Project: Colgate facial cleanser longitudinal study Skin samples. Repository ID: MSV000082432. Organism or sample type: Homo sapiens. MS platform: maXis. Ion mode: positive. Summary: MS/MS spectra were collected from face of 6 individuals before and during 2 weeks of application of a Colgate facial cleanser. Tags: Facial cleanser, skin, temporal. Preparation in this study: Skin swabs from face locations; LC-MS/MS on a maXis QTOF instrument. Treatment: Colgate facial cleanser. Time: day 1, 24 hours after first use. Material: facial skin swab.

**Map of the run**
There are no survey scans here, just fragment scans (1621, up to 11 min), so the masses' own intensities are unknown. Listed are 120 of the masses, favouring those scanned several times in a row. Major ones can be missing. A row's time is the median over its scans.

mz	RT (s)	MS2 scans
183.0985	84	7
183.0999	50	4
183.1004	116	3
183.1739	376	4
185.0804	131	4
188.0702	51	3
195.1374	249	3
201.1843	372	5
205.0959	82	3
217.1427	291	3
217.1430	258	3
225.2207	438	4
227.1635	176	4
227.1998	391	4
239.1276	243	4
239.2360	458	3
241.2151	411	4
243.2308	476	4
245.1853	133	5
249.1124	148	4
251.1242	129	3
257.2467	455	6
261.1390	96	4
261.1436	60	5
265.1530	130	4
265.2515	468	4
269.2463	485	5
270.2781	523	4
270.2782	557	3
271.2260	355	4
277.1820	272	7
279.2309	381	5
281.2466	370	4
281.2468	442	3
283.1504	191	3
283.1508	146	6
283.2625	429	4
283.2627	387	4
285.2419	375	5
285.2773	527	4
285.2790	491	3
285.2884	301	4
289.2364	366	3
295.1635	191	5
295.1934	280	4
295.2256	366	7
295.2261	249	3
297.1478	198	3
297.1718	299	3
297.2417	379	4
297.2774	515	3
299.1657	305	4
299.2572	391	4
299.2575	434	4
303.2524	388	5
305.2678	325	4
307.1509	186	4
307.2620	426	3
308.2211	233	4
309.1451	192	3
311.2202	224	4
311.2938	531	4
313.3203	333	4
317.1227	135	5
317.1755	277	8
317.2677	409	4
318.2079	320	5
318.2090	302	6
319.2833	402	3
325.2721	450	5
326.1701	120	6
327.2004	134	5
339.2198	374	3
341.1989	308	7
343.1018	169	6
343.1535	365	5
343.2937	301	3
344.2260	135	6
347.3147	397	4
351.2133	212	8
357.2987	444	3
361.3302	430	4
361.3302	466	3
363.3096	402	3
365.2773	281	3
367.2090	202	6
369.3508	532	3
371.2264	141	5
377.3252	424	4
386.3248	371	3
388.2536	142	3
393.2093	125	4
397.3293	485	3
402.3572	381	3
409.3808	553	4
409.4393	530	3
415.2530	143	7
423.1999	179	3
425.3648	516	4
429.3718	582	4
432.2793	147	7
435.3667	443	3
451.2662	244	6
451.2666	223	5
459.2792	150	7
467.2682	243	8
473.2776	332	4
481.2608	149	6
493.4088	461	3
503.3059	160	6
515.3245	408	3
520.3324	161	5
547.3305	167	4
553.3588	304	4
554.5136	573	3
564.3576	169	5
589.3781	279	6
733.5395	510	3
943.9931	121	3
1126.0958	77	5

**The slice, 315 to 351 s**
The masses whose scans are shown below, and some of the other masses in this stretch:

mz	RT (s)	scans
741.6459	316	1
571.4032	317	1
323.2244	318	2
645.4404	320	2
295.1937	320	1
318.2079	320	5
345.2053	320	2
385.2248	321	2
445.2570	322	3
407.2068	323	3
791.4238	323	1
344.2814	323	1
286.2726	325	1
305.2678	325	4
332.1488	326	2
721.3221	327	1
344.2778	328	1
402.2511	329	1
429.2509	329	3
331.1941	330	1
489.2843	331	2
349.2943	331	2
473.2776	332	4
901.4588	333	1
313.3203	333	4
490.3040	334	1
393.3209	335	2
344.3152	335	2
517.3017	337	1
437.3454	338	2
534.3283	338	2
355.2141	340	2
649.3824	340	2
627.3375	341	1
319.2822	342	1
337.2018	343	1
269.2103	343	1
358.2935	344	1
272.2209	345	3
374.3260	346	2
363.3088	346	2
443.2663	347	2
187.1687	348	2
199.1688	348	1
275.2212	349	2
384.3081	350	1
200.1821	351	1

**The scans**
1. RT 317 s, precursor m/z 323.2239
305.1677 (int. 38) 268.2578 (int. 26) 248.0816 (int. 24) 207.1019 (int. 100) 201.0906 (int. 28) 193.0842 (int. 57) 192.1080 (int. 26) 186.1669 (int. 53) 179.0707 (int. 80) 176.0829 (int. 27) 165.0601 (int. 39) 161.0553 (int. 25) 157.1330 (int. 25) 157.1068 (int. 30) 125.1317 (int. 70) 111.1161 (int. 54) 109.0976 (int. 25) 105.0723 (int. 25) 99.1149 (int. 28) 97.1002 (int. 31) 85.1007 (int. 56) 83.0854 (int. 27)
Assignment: Fragments with one fitting formula: 125.1317 C9H17+, 111.1161 C8H15+, 97.1002 C7H13+, 85.1007 C6H13+, 83.0854 C6H11+.

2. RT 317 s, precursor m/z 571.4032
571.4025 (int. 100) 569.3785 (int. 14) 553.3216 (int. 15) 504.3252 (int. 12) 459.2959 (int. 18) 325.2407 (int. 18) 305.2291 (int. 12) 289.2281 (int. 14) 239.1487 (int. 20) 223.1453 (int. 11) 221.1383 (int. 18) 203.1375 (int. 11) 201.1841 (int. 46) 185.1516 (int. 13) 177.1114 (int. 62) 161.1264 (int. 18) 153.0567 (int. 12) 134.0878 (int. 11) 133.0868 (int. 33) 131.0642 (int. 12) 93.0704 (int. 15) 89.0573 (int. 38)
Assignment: Ion formula probably C28H59O11+.

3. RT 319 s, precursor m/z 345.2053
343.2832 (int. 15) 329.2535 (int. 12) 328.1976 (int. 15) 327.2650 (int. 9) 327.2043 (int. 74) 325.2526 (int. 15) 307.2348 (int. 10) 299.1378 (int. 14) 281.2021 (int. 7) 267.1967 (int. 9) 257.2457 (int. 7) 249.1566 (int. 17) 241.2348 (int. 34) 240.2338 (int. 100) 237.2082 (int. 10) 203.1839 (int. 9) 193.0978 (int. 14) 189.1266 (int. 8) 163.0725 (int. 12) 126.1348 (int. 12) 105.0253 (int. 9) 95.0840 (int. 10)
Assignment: Ion formula probably C21H29O4+. A better scan would help confirm this. Some main peaks are unassigned, so the spectrum may be mixed.

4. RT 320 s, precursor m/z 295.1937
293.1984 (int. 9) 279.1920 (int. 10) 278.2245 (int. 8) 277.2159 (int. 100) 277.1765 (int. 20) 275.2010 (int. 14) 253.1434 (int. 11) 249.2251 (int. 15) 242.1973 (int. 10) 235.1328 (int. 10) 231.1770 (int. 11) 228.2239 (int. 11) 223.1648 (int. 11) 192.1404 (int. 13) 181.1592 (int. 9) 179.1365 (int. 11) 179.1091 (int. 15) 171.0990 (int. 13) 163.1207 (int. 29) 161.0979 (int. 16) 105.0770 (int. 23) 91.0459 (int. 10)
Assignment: Ion formula probably C14H31O4S+. This ion alone may not settle the call. Some main peaks are unassigned, so the spectrum may be mixed.

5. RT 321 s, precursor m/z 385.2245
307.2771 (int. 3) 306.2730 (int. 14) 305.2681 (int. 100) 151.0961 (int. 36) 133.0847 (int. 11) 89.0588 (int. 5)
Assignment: Tentatively 2-[2-(2-undecoxyethoxy)ethoxy]ethyl hydrogen sulfate, CCCCCCCCCCCOCCOCCOCCOS(=O)(=O)O or a related isomer (C17H36O7S, [M+H]+). Likely class: Organic sulfuric acids and derivatives.
Annotated peaks:
- 89.0588: C4H9O2+
- 133.0847: C6H13O3+
- 151.0961: C6H15O4+
- 305.2681: C17H37O4+ (loss of SO3)

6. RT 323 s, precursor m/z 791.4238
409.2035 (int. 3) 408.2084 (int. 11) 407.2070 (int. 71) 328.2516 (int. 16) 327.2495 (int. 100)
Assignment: Appears at about the same time as scan 5, and together they fit one molecule, C17H36O7S, as [M+H]+ there and [2M+Na]+ here. The ion is then C34H72NaO14S2+.
Annotated peaks:
- 327.2495: C17H36NaO4+

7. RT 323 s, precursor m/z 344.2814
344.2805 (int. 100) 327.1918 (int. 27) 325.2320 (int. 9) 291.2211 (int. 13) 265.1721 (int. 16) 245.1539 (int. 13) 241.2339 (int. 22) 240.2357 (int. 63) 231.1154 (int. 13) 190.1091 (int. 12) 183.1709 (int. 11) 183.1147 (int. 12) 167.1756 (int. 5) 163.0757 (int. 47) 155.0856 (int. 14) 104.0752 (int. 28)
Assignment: Ion formula probably C19H38NO4+. A better scan would help confirm this.

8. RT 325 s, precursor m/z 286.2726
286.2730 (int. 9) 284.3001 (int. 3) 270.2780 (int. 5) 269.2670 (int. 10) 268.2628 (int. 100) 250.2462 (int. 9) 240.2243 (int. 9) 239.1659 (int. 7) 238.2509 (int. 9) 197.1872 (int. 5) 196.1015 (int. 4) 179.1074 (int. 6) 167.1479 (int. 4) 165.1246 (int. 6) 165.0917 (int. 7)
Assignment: Likely formula C17H35NO2 ([M+H]+, ion C17H36NO2+). A better scan would help confirm this.
Annotated peaks:
- 238.2509: C16H32N+ (loss of CH4O2)
- 268.2628: C17H34NO+ (loss of H2O)
- 286.2730: precursor

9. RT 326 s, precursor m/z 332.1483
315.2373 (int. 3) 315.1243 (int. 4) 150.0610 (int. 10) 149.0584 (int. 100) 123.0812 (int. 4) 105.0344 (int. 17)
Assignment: Likely formula C18H18O5 ([M+NH4]+, ion C18H22NO5+). A better scan would help confirm this.
Annotated peaks:
- 105.0344: C7H5O+
- 123.0812: C8H11O+
- 149.0584: C9H9O2+ (loss of C9H13NO3)
Chance of each structure for C18H18O5 [M+NH4]+:
- 0.32 Diethylene glycol dibenzoate, O=C(OCCOCCOC(=O)c1ccccc1)c1ccccc1
- 0.68 something else

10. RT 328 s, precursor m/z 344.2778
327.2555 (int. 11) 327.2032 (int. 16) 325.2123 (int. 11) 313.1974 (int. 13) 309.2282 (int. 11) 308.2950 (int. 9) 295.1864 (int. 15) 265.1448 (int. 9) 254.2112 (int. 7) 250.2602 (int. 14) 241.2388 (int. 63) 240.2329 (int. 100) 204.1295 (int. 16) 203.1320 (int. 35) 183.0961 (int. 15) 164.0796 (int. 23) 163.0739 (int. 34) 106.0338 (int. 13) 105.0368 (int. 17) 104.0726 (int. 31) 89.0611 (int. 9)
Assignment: Ion formula probably C19H38NO4+.

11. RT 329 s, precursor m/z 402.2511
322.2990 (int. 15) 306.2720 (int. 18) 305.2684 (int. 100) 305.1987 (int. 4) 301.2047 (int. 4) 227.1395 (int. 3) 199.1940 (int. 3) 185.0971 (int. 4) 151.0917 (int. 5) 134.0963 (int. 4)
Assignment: Likely formula C17H36O7S ([M+NH4]+, ion C17H40NO7S+).
Annotated peaks:
- 185.0971: C13H13O+
- 305.2684: C17H37O4+ (loss of H3NO3S)
Chance of each structure for C17H36O7S [M+NH4]+:
- 0.47 2-[2-(2-undecoxyethoxy)ethoxy]ethyl hydrogen sulfate, CCCCCCCCCCCOCCOCCOCCOS(=O)(=O)O
- 0.53 something else

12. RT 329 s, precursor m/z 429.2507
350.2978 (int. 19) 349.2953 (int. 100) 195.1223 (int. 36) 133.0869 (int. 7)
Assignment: Tentatively CCCCCCCCCCCOCCOCCOCCOCCOS(=O)(=O)O or a related isomer (C19H40O8S, [M+H]+). Likely class: Organic sulfuric acids and derivatives.
Annotated peaks:
- 133.0869: C6H13O3+
- 195.1223: C8H19O5+
- 349.2953: C19H41O5+ (loss of SO3)

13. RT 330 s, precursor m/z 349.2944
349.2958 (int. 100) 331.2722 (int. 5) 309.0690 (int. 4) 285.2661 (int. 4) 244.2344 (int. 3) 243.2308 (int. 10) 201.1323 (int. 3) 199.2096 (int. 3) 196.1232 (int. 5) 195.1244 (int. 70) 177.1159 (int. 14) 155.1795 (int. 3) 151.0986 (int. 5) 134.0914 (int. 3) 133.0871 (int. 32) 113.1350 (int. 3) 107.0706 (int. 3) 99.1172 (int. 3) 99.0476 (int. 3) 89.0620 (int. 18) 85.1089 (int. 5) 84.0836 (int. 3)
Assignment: The ion is C19H41O5+. A better scan would help confirm this.

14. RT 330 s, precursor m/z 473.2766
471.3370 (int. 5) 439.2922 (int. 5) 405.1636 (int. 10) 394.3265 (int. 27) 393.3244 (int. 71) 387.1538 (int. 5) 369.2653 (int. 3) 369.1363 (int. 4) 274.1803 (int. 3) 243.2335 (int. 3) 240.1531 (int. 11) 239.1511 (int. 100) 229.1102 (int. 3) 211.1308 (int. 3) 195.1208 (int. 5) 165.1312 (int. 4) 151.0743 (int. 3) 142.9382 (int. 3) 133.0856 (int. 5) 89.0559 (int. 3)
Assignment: Ion formula probably C21H45O9S+. A better scan would help confirm this.

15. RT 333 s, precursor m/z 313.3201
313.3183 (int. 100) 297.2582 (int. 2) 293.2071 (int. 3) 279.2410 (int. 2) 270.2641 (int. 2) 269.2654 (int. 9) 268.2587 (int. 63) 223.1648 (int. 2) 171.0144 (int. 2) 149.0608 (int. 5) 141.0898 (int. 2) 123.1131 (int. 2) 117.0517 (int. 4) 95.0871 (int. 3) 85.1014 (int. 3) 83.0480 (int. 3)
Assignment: Ion formula probably C19H41N2O+. A better scan would help confirm this.

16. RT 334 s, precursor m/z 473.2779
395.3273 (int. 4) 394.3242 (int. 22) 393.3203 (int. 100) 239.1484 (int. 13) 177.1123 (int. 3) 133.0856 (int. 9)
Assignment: Likely formula C21H44O9S ([M+H]+, ion C21H45O9S+). Likely class: Organic sulfuric acids and derivatives.
Annotated peaks:
- 133.0856: C6H13O3+
- 239.1484: C10H23O6+
- 393.3203: C21H45O6+ (loss of SO3)
Chance of each structure for C21H44O9S [M+H]+:
- 0.20 CCCCCCCCCCCOCCOCCOCCOCCOCCOS(=O)(=O)O (in silico)
- 0.80 something else

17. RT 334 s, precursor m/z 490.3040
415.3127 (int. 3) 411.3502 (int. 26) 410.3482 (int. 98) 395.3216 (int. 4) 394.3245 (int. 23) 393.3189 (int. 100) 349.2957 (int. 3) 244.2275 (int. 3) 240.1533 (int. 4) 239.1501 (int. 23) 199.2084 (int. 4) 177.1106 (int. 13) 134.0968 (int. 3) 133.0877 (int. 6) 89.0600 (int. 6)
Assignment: Appears at about the same time as scan 16, and the two masses fit one molecule, C21H44O9S, as [M+H]+ there and [M+NH4]+ here. The ion is then C21H48NO9S+.

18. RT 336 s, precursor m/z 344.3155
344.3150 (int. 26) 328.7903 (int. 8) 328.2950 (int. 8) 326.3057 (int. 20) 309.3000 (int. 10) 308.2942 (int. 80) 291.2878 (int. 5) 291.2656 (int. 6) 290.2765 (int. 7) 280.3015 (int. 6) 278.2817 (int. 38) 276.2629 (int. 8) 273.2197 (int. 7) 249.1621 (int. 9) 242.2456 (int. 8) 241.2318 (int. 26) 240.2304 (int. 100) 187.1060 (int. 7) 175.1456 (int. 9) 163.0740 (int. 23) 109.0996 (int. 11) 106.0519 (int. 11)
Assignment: Likely formula C20H41NO3 ([M+H]+, ion C20H42NO3+).
Annotated peaks:
- 240.2304: C15H30NO+ (loss of C5H12O2)
- 242.2456: C15H32NO+ (loss of C5H10O2)
- 278.2817: C19H36N+
- 280.3015: C19H38N+ (loss of CH2O2 + H2O)
- 291.2656: C20H35O+ (loss of 2 H2O + NH3)
- 308.2942: C20H38NO+ (loss of 2 H2O)
- 326.3057: C20H40NO2+ (loss of H2O)
- 344.3150: precursor

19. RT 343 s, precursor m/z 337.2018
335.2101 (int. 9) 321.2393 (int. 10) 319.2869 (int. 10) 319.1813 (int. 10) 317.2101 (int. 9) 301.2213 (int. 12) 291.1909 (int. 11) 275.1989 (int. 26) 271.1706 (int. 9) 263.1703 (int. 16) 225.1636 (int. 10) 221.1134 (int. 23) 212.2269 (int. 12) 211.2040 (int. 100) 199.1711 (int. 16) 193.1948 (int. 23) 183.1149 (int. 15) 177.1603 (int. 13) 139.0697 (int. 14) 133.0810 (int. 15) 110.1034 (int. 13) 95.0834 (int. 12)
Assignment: Ion formula probably C16H33O5S+. A better scan would help confirm this. Some main peaks are unassigned, so the spectrum may be mixed.

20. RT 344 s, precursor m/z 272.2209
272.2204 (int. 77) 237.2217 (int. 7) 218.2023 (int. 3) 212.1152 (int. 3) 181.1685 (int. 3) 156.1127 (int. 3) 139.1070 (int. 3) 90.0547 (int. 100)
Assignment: Likely formula C15H29NO3 ([M+H]+, ion C15H30NO3+). Likely class: Carboxylic acids and derivatives.
Annotated peaks:
- 90.0547: C3H8NO2+ (loss of C12H22O)
- 272.2204: precursor

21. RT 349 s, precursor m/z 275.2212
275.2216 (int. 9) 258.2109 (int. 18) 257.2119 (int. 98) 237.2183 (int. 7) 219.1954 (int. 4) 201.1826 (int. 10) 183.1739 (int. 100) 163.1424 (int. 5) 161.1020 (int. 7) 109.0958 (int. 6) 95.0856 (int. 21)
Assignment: [M+H]+ of MG 12:0, C15H30O4.
Annotated peaks:
- 95.0856: C7H11+
- 183.1739: C12H23O+ (loss of C3H8O3)
- 257.2119: C15H29O3+ (loss of H2O)
- 275.2216: precursor

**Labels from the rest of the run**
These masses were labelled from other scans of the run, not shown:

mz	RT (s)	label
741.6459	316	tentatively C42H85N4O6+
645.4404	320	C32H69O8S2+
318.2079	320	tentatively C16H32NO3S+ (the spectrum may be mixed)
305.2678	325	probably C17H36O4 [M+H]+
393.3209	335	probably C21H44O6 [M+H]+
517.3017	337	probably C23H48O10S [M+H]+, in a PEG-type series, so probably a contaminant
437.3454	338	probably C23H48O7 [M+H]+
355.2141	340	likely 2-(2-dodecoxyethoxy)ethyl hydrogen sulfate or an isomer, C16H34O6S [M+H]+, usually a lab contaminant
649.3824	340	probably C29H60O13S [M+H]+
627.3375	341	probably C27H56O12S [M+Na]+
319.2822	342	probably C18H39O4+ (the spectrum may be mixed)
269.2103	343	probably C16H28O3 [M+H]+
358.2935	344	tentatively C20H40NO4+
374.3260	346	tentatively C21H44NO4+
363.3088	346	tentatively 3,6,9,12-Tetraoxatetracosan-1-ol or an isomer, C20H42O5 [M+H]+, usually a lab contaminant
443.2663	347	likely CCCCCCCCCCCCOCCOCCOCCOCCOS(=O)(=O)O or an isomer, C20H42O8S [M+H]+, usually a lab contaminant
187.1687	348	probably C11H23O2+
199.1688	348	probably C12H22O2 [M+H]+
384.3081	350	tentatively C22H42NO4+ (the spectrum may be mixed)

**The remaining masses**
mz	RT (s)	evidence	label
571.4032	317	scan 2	tentatively C28H59O11+
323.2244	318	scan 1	unassigned
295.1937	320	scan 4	tentatively C14H31O4S+ (the spectrum may be mixed)
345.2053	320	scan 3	tentatively C21H29O4+ (the spectrum may be mixed)
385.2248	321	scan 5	tentatively 2-[2-(2-undecoxyethoxy)ethoxy]ethyl hydrogen sulfate or an isomer, C17H36O7S [M+H]+, usually a lab contaminant
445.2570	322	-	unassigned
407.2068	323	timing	probably [M+Na]+ of the molecule that gives 385.2248 (C17H36O7S), usually a lab contaminant
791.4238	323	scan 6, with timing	probably [2M+Na]+ of the molecule that gives 385.2248 (C17H36O7S), usually a lab contaminant
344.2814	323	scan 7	tentatively C19H38NO4+
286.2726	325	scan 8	probably C17H35NO2 [M+H]+
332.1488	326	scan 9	probably C18H18O5 [M+NH4]+
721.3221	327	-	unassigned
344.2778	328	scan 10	tentatively C19H38NO4+
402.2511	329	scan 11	probably C17H36O7S [M+NH4]+
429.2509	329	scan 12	tentatively CCCCCCCCCCCOCCOCCOCCOCCOS(=O)(=O)O or an isomer, C19H40O8S [M+H]+, usually a lab contaminant
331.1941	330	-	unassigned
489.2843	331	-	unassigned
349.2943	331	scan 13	probably C19H41O5+
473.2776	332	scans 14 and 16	probably C21H44O9S [M+H]+, in a PEG-type series, so probably a contaminant
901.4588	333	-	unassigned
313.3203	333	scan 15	tentatively C19H41N2O+
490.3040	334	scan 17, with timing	probably [M+NH4]+ of the molecule that gives 473.2776 (C21H44O9S), in a PEG-type series, so probably a contaminant
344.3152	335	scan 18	probably C20H41NO3 [M+H]+
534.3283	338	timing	probably [M+NH4]+ of the molecule that gives 517.3017 (C23H48O10S), in a PEG-type series, so probably a contaminant
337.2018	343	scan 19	tentatively C16H33O5S+ (the spectrum may be mixed)
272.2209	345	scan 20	probably C15H29NO3 [M+H]+
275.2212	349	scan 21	MG 12:0, C15H30O4 [M+H]+
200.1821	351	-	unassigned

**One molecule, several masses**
- At 321 s, 3 masses probably come from one molecule, tentatively 2-[2-(2-undecoxyethoxy)ethoxy]ethyl hydrogen sulfate or an isomer (C17H36O7S), usually a lab contaminant: 385.2248 [M+H]+, 407.2068 [M+Na]+ and 791.4238 [2M+Na]+.
- At 332 s, 2 masses probably come from one molecule, C21H44O9S, in a PEG-type series, so probably a contaminant: 473.2776 [M+H]+ and 490.3040 [M+NH4]+.
- At 337 s, 2 masses probably come from one molecule, C23H48O10S, in a PEG-type series, so probably a contaminant: 517.3017 [M+H]+ and 534.3283 [M+NH4]+.